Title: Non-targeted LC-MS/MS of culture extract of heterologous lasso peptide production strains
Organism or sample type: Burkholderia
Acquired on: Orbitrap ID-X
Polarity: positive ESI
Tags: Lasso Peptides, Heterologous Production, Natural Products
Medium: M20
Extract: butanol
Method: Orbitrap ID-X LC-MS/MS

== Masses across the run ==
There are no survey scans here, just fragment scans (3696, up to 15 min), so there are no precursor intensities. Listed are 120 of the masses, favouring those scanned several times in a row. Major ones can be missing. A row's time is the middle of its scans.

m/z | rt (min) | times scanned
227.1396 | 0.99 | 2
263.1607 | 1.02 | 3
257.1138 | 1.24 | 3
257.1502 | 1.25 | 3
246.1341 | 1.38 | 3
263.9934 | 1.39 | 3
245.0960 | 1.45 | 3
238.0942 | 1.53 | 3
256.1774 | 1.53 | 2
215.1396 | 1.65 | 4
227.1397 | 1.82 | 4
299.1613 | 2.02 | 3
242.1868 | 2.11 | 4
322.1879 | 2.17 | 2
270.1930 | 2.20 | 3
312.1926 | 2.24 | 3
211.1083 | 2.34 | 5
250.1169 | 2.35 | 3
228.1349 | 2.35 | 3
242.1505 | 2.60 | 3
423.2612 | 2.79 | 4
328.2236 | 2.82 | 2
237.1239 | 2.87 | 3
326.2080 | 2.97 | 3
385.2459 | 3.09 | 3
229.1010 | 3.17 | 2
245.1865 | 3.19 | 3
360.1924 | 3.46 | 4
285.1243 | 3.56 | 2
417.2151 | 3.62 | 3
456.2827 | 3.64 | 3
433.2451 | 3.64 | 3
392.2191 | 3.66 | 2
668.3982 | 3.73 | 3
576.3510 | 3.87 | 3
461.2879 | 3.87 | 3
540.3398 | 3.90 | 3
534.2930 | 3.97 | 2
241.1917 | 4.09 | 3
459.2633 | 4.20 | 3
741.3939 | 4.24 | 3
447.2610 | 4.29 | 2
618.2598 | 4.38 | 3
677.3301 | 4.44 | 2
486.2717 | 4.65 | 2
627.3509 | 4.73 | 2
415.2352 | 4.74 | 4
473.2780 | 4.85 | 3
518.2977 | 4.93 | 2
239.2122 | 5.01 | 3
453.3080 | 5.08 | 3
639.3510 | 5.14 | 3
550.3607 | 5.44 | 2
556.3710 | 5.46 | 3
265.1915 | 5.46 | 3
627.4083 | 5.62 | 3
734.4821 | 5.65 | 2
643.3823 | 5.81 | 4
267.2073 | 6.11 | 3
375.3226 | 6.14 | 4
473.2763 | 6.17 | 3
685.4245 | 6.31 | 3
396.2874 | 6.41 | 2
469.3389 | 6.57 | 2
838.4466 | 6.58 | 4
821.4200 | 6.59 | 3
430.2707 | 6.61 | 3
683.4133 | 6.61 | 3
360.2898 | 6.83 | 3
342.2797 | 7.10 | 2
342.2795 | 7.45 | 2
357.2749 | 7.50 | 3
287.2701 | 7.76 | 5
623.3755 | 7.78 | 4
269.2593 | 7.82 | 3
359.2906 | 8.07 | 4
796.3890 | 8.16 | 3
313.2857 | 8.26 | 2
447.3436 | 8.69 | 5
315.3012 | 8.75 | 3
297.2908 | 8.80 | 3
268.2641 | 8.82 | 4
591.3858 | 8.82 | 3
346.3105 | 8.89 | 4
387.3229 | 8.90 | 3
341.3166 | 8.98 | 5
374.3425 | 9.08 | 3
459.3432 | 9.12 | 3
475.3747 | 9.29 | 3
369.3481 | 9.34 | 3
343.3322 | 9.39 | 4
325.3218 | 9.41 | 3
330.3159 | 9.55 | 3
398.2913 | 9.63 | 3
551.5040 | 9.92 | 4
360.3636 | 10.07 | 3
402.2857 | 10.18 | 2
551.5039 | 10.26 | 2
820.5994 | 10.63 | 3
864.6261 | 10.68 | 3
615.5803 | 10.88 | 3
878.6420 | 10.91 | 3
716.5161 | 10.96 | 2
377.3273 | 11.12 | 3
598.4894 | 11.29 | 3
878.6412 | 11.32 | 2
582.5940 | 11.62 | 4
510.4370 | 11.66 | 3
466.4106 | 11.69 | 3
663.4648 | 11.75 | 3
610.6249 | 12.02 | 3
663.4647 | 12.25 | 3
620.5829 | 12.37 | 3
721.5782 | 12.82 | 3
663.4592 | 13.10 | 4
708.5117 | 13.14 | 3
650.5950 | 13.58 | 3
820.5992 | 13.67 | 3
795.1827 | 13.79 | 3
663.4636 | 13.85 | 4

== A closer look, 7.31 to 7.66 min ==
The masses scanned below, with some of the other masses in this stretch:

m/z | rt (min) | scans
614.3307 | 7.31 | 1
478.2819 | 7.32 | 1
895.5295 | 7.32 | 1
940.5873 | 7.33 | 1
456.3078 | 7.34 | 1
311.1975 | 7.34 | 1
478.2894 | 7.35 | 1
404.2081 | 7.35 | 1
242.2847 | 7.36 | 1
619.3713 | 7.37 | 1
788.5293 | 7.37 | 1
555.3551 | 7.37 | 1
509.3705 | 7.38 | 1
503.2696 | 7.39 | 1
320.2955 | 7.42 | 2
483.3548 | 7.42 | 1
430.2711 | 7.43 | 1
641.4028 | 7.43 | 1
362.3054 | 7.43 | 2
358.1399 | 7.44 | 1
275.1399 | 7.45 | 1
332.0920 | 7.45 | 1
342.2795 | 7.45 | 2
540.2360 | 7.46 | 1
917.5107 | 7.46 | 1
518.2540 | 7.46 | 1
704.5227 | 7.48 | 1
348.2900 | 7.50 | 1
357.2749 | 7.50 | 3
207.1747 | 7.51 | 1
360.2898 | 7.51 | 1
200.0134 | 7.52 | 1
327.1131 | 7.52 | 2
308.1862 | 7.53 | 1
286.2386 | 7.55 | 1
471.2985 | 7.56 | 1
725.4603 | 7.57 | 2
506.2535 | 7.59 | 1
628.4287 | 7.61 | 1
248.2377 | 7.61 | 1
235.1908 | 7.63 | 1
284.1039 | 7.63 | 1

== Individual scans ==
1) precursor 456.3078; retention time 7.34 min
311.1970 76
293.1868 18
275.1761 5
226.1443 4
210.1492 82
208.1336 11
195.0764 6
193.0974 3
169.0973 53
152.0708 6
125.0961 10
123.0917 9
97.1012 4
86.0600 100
Tentative composition C23H42N3O6+.
Peaks:
  86.0600: C4H8NO+
  123.0917: C7H11N2+
  125.0961: C8H13O+
  152.0708: C8H10NO2+
  169.0973: C8H13N2O2+
  195.0764: C9H11N2O3+
  208.1336: C12H18NO2+
  210.1492: C12H20NO2+
  226.1443: C12H20NO3+
  293.1868: C16H25N2O3+
  311.1970: C16H27N2O4+

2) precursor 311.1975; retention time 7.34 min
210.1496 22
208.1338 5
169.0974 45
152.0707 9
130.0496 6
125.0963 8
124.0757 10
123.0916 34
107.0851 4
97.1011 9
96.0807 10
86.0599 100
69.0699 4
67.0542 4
Tentative composition C16H27N2O4+. Class: Carboxylic acids and derivatives.
Peaks:
  69.0699: C5H9+
  86.0599: C4H8NO+
  96.0807: C6H10N+
  97.1011: C7H13+
  123.0916: C7H11N2+
  124.0757: C7H10NO+
  130.0496: C5H8NO3+
  152.0707: C8H10NO2+
  169.0974: C8H13N2O2+
  208.1338: C12H18NO2+
  210.1496: C12H20NO2+

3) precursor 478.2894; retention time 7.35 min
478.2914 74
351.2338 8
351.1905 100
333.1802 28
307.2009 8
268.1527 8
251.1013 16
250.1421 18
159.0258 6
Tentative composition C23H41N3NaO6+. This ion alone may not settle the call.
Peaks:
  159.0258: C4H8NaO5+
  250.1421: C12H21NNaO3+
  251.1013: C10H16N2NaO4+
  268.1527: C12H23NNaO4+
  307.2009: C17H27N2O3+
  478.2914: C23H41N3NaO6+ precursor

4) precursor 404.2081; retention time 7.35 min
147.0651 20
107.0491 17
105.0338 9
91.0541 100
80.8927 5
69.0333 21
Formula candidates: C22H30NO6+, score 0.87. If C22H30NO6+: peaks explained: 147.0651 C6H11O4+, 107.0491 C7H7O+, 105.0338 C7H5O+, 91.0541 C7H7+, 69.0333 C4H5O+.

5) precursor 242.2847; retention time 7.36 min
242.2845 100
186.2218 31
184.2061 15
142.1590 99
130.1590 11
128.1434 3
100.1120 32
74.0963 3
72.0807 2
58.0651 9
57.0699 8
Level 2: Tetrabutylammonium | C16H36N | [M]+ | CCCC[N+](CCCC)(CCCC)CCCC A positional isomer or stereoisomer could give the same spectrum. Compound class: Organic nitrogen compounds / Organonitrogen compounds.
Peaks:
  74.0963: C4H12N+
  100.1120: C6H14N+
  128.1434: C8H18N+
  130.1590: C8H20N+
  142.1590: C9H20N+
  184.2061: C12H26N+
  186.2218: C12H28N+
  242.2845: C16H36N+ precursor

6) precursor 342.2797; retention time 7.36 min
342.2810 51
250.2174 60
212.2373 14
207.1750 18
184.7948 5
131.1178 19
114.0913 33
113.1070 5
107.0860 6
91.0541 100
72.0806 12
The ion is C23H36NO+.
Peaks:
  72.0806: C4H10N+
  91.0541: C7H7+
  107.0860: C8H11+
  114.0913: C6H12NO+
  207.1750: C14H23O+
  212.2373: C14H30N+
  250.2174: C16H28NO+
  342.2810: C23H36NO+ precursor

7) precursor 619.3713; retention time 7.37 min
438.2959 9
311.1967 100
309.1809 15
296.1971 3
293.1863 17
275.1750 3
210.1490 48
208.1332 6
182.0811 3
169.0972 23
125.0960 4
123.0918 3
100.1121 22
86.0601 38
Tentative composition C32H51N4O8+.
Peaks:
  86.0601: C4H8NO+
  100.1121: C6H14N+
  169.0972: C8H13N2O2+
  208.1332: C12H18NO2+
  210.1490: C12H20NO2+
  293.1863: C16H25N2O3+
  309.1809: C16H25N2O4+
  311.1967: C16H27N2O4+
  438.2959: C23H40N3O5+

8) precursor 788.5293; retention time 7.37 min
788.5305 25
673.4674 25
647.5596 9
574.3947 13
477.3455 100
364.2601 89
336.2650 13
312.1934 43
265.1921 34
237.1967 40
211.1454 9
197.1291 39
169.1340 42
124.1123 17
Small ions: 169.1340 C9H17N2O+, 124.1123 C8H14N+.

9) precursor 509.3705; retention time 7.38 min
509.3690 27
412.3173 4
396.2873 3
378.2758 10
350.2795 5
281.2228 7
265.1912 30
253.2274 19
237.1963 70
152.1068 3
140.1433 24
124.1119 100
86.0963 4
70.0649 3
Small ions: 140.1433 C9H18N+, 124.1119 C8H14N+. Formula candidates: C27H49N4O5+, score 0.31.

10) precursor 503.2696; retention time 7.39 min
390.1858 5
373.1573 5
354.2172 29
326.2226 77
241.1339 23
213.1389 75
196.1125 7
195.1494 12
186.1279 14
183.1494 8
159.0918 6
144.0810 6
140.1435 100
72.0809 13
Small ions: 159.0918 C10H11N2+, 144.0810 C10H10N+, 140.1435 C9H18N+, 72.0809 C4H10N+. Formula candidates: C26H39N4O4S+, score 0.11.

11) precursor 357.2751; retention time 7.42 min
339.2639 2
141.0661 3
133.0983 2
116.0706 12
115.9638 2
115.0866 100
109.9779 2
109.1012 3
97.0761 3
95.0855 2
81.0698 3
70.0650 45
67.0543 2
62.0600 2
C19H37N2O4+; most likely C19H36N2O4 as [M+H]+. No structure assigned. Class: Carboxylic acids and derivatives.
Peaks:
  70.0650: C4H8N+
  115.0866: C5H11N2O+
  116.0706: C5H10NO2+

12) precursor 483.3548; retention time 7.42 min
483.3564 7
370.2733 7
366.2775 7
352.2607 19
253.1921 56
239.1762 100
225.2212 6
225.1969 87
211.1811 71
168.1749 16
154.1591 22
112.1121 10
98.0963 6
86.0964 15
Small ions: 168.1749 C11H22N+, 154.1591 C10H20N+, 112.1121 C7H14N+, 98.0963 C6H12N+, 86.0964 C5H12N+. Possible markers: 86.0964 (leucine or isoleucine immonium). Formula candidates: C25H47N4O5+, score 0.14.

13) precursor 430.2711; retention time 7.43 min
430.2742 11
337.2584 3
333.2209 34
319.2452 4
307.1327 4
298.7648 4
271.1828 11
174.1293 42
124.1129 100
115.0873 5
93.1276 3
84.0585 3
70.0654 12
Small ions: 115.0873 C5H11N2O+, 70.0654 C4H8N+.

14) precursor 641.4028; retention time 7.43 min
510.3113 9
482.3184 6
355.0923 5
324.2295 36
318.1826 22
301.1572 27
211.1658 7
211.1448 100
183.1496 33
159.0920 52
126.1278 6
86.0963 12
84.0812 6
C34H53N6O6+; most likely C34H52N6O6 as [M+H]+. No structure assigned. Class: Polypeptides.
Peaks:
  84.0812: C5H10N+
  86.0963: C5H12N+
  126.1278: C8H16N+
  159.0920: C10H11N2+
  183.1496: C10H19N2O+
  211.1448: C11H19N2O2+
  211.1658: C9H19N6+
  301.1572: C20H19N3+•
  355.0923: C18H15N2O6+
  482.3184: C32H40N3O+
  510.3113: C33H40N3O2+

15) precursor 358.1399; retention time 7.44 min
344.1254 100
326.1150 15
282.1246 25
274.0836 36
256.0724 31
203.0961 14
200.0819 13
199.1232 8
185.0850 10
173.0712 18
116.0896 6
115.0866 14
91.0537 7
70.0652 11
Formula candidates: C18H20N3O5+, score 0.57. If right, neutral C18H19N3O5, [M+H]+. If C18H20N3O5+: peaks explained: 344.1254 C17H18N3O5+, 326.1150 C17H16N3O4+, 282.1246 C16H16N3O2+, 256.0724 C13H10N3O3+, 200.0819 C11H10N3O+, 199.1232 C13H15N2+, 173.0712 C10H9N2O+, 115.0866 C5H11N2O+, 91.0537 C7H7+, 70.0652 C4H8N+.

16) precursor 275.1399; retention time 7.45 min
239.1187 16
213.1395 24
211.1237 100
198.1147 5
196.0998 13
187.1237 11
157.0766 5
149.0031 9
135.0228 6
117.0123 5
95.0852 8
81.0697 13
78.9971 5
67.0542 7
Best formula C15H18N2O3 as [M+H]+; not identified further.
Peaks:
  67.0542: C5H7+
  81.0697: C6H9+
  95.0852: C7H11+
  157.0766: C10H9N2+
  187.1237: C12H15N2+
  196.0998: C13H12N2+•
  211.1237: C14H15N2+
  213.1395: C14H17N2+
  239.1187: C15H15N2O+

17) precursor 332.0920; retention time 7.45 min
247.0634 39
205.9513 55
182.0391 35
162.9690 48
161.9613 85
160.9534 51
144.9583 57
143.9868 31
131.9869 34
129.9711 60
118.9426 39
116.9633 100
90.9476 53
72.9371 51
Reads as iron adduct ion (FeC13H24O6+).

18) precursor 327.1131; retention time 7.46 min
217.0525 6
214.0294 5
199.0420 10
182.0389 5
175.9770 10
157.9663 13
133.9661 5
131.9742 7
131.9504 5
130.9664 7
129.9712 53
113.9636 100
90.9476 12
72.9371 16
Reads as iron adduct ion (FeC14H25NO4+).

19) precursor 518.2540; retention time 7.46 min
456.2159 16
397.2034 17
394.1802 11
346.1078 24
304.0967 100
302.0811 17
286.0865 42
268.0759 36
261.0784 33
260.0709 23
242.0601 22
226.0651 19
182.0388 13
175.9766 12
Formula candidates: C23H40N3O8S+, score 0.20.

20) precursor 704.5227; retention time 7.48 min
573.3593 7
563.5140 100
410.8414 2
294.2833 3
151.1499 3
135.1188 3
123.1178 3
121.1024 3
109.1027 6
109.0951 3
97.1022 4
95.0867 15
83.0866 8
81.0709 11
The ion is C38H75NO8P+. Class: Glycerophospholipids.
Peaks:
  97.1022: C7H13+
  563.5140: C33H72O4P+

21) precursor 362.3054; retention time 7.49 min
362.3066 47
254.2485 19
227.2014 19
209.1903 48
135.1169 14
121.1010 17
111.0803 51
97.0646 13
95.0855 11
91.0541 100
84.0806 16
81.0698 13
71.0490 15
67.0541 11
The ion is C23H40NO2+. Class: Benzene and substituted derivatives.
Peaks:
  67.0541: C5H7+
  71.0490: C4H7O+
  81.0698: C6H9+
  84.0806: C5H10N+
  91.0541: C7H7+
  95.0855: C7H11+
  97.0646: C6H9O+
  111.0803: C7H11O+
  121.1010: C9H13+
  135.1169: C10H15+
  209.1903: C14H25O+
  227.2014: C14H27O2+
  254.2485: C16H32NO+
  362.3066: C23H40NO2+ precursor

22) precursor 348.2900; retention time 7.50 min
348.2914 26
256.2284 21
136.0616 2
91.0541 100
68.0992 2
C22H38NO2+; most likely C22H38NO2 as [M]+. No structure assigned.
Candidates for C22H38NO2 [M]+, with the chance of each:
  C[N+](C)(CCCCCCCCCCCCC(=O)O)Cc1ccccc1 (in silico), p=14%
  something else, p=86%
Peaks:
  91.0541: C7H7+
  256.2284: C15H30NO2+
  348.2914: C22H38NO2+ precursor

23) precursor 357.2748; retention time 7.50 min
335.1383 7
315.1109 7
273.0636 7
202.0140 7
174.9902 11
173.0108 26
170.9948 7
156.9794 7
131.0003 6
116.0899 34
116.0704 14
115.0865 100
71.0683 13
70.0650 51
C19H37N2O4+; most likely C19H36N2O4 as [M+H]+. No structure assigned. Class: Carboxylic acids and derivatives. A better scan would help confirm this.
Peaks:
  70.0650: C4H8N+
  115.0865: C5H11N2O+
  116.0704: C5H10NO2+

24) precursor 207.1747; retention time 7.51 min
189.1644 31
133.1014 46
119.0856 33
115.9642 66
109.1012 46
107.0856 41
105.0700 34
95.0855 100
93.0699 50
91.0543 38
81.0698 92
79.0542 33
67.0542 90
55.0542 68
The ion is C14H23O+.
Peaks:
  55.0542: C4H7+
  67.0542: C5H7+
  79.0542: C6H7+
  81.0698: C6H9+
  91.0543: C7H7+
  93.0699: C7H9+
  95.0855: C7H11+
  105.0700: C8H9+
  107.0856: C8H11+
  109.1012: C8H13+
  119.0856: C9H11+
  133.1014: C10H13+
  189.1644: C14H21+

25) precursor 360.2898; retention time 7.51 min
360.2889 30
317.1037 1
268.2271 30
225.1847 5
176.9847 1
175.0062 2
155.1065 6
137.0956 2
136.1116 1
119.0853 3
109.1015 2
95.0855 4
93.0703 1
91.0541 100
The ion is C23H38NO2+. Class: Benzene and substituted derivatives.
Peaks:
  91.0541: C7H7+
  95.0855: C7H11+
  155.1065: C9H15O2+
  225.1847: C14H25O2+
  268.2271: C16H30NO2+
  360.2889: C23H38NO2+ precursor

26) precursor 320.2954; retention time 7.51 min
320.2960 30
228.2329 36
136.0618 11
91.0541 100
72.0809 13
The ion is C21H38NO+. Class: Benzene and substituted derivatives.
Candidates for C21H38NO [M]+, with the chance of each:
  benzyl-(2-hydroxydodecyl)-dimethylazanium, CCCCCCCCCCC(O)C[N+](C)(C)Cc1ccccc1, p=18%
  benzyl-(12-hydroxydodecyl)-dimethylazanium, C[N+](C)(CCCCCCCCCCCCO)Cc1ccccc1, p=12%
  benzyl-(11-hydroxydodecyl)-dimethylazanium, CC(O)CCCCCCCCCC[N+](C)(C)Cc1ccccc1, p=5%
  something else, p=65%
Peaks:
  72.0809: C4H10N+
  91.0541: C7H7+
  228.2329: C14H30NO+
  320.2960: C21H38NO+ precursor

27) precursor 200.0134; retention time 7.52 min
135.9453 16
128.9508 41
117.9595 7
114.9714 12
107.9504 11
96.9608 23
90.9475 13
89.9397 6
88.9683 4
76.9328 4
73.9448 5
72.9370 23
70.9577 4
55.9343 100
Likely inorganic or metal-containing ion.

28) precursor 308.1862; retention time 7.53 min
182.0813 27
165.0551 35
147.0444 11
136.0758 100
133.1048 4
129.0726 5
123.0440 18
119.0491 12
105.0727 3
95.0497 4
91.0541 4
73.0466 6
[M+H]+ of Tyr-C8:0 (C17H25NO4); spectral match. CCCCCCCC(=O)NC(Cc1ccc(O)cc1)C(=O)O Regioisomers cannot be ruled out by MS2. Belongs to Organic acids and derivatives > Carboxylic acids and derivatives.
Peaks:
  91.0541: C7H7+ benzyl/tropylium
  95.0497: C6H7O+ (*c1ccc(O)cc1)
  119.0491: C8H7O+
  123.0440: C7H7O2+
  136.0758: C8H10NO+ tyrosine immonium
  147.0444: C9H7O2+
  165.0551: C9H9O3+ (*C(Cc1ccc(O)cc1)C(=O)O)
  182.0813: C9H12NO3+ (*NC(Cc1ccc(O)cc1)C(=O)O)

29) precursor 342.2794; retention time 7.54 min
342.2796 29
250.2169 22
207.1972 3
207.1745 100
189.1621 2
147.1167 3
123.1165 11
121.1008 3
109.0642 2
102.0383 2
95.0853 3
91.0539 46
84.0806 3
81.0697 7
The ion is C23H36NO+.
Peaks:
  81.0697: C6H9+
  91.0539: C7H7+
  123.1165: C9H15+
  207.1745: C14H23O+
  250.2169: C16H28NO+
  342.2796: C23H36NO+ precursor

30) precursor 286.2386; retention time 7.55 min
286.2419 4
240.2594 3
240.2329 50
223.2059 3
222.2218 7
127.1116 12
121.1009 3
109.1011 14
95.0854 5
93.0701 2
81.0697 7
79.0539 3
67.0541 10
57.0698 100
C16H32NO3+; most likely C16H31NO3 as [M+H]+. No structure assigned.
Peaks:
  57.0698: C4H9+
  67.0541: C5H7+
  81.0697: C6H9+
  95.0854: C7H11+
  109.1011: C8H13+
  127.1116: C8H15O+
  222.2218: C15H28N+
  240.2329: C15H30NO+

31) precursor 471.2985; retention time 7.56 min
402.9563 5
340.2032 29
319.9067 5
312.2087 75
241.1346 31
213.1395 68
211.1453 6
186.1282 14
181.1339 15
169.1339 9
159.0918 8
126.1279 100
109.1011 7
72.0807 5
Small ions: 169.1339 C9H17N2O+, 159.0918 C10H11N2+, 126.1279 C8H16N+, 109.1011 C8H13+, 72.0807 C4H10N+.

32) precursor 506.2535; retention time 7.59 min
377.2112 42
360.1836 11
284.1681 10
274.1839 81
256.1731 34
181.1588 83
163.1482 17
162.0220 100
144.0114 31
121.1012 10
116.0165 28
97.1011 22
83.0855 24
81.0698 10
C22H40N3O8S+; most likely C22H39N3O8S as [M+H]+. No structure assigned. Class: Carboxylic acids and derivatives.
Peaks:
  81.0698: C6H9+
  83.0855: C6H11+
  97.1011: C7H13+
  116.0165: C4H6NOS+
  121.1012: C9H13+
  144.0114: C5H6NO2S+
  162.0220: C5H8NO3S+
  163.1482: C12H19+
  181.1588: C12H21O+
  256.1731: C14H26NOS+
  274.1839: C14H28NO2S+
  284.1681: C15H26NO2S+
  360.1836: C17H30NO5S+
  377.2112: C17H33N2O5S+

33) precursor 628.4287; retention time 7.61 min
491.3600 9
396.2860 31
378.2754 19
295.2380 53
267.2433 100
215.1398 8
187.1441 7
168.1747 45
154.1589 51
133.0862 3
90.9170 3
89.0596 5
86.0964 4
Small ions: 168.1747 C11H22N+, 154.1589 C10H20N+.

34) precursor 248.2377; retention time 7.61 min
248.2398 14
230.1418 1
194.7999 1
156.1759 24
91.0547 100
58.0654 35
The ion is C17H30N+. Class: Benzene and substituted derivatives.
Peaks:
  58.0654: C3H8N+
  91.0547: C7H7+
  248.2398: C17H30N+ precursor

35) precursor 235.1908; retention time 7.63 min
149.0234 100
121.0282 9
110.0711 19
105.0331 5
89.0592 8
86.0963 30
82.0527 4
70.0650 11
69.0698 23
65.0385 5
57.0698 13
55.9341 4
Small ions: 110.0711 C5H8N3+, 89.0592 C4H9O2+, 86.0963 C5H12N+, 70.0650 C4H8N+, 57.0698 C4H9+. Possible markers: 110.0711 (histidine immonium), 86.0963 (leucine or isoleucine immonium).

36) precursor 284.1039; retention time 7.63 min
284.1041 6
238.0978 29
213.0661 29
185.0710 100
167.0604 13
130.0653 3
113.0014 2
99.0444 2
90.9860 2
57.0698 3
C15H14N3O3+; most likely C15H13N3O3 as [M+H]+. No structure assigned.
Candidates for C15H13N3O3 [M+H]+, with the chance of each:
  2-(9H-pyrido[3,4-b]indole-3-carbonylamino)propanoic acid, CC(NC(=O)c1cc2c(cn1)[nH]c1ccccc12)C(=O)O, p=29%
  CC(NC(=O)c1nccc2c1[nH]c1ccccc12)C(=O)O (in silico), p=15%
  something else, p=56%
Peaks:
  167.0604: C11H7N2+
  185.0710: C11H9N2O+
  213.0661: C12H9N2O2+
  238.0978: C14H12N3O+
  284.1041: C15H14N3O3+ precursor

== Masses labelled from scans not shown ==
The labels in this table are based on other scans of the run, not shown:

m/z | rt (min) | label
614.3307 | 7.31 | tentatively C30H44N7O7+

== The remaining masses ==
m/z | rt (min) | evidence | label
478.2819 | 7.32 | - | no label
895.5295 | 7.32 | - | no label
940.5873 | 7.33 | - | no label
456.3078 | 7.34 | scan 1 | tentatively C23H42N3O6+
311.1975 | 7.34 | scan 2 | tentatively C16H27N2O4+
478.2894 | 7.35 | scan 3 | tentatively C23H41N3NaO6+
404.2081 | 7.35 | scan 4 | no label
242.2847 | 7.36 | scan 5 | putatively Tetrabutylammonium, C16H36N [M]+, usually a lab contaminant
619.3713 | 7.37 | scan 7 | tentatively C32H51N4O8+
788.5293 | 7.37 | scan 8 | no label
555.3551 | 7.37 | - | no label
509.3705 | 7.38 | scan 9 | no label
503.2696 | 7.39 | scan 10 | no label
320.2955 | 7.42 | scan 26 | C21H38NO+
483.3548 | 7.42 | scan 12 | no label
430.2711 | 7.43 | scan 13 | no label
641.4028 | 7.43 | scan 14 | probably C34H52N6O6 [M+H]+
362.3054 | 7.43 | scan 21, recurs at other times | C23H40NO2+ (perhaps background, or a peak's tail)
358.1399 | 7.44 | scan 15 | no label
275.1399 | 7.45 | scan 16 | probably C15H18N2O3 [M+H]+
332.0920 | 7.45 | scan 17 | probably an iron adduct ion
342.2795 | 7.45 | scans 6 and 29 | C23H36NO+
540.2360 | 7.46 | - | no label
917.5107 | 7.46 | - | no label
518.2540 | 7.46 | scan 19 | no label
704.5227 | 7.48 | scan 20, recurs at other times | C38H75NO8P+ (perhaps background, or a peak's tail)
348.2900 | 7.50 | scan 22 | probably C22H38NO2 [M]+
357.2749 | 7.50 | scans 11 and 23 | probably C19H36N2O4 [M+H]+
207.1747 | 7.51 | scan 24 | C14H23O+
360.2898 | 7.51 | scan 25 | C23H38NO2+
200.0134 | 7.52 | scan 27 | probably an inorganic or metal-containing ion
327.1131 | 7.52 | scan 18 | probably an iron adduct ion
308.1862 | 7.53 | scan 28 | putatively Tyr-C8:0, C17H25NO4 [M+H]+
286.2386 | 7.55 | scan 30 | probably C16H31NO3 [M+H]+
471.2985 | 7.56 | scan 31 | no label
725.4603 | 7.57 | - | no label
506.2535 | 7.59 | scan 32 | probably C22H39N3O8S [M+H]+
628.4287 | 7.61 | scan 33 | no label
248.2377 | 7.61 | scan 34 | C17H30N+
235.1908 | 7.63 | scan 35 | no label
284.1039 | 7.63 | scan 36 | probably C15H13N3O3 [M+H]+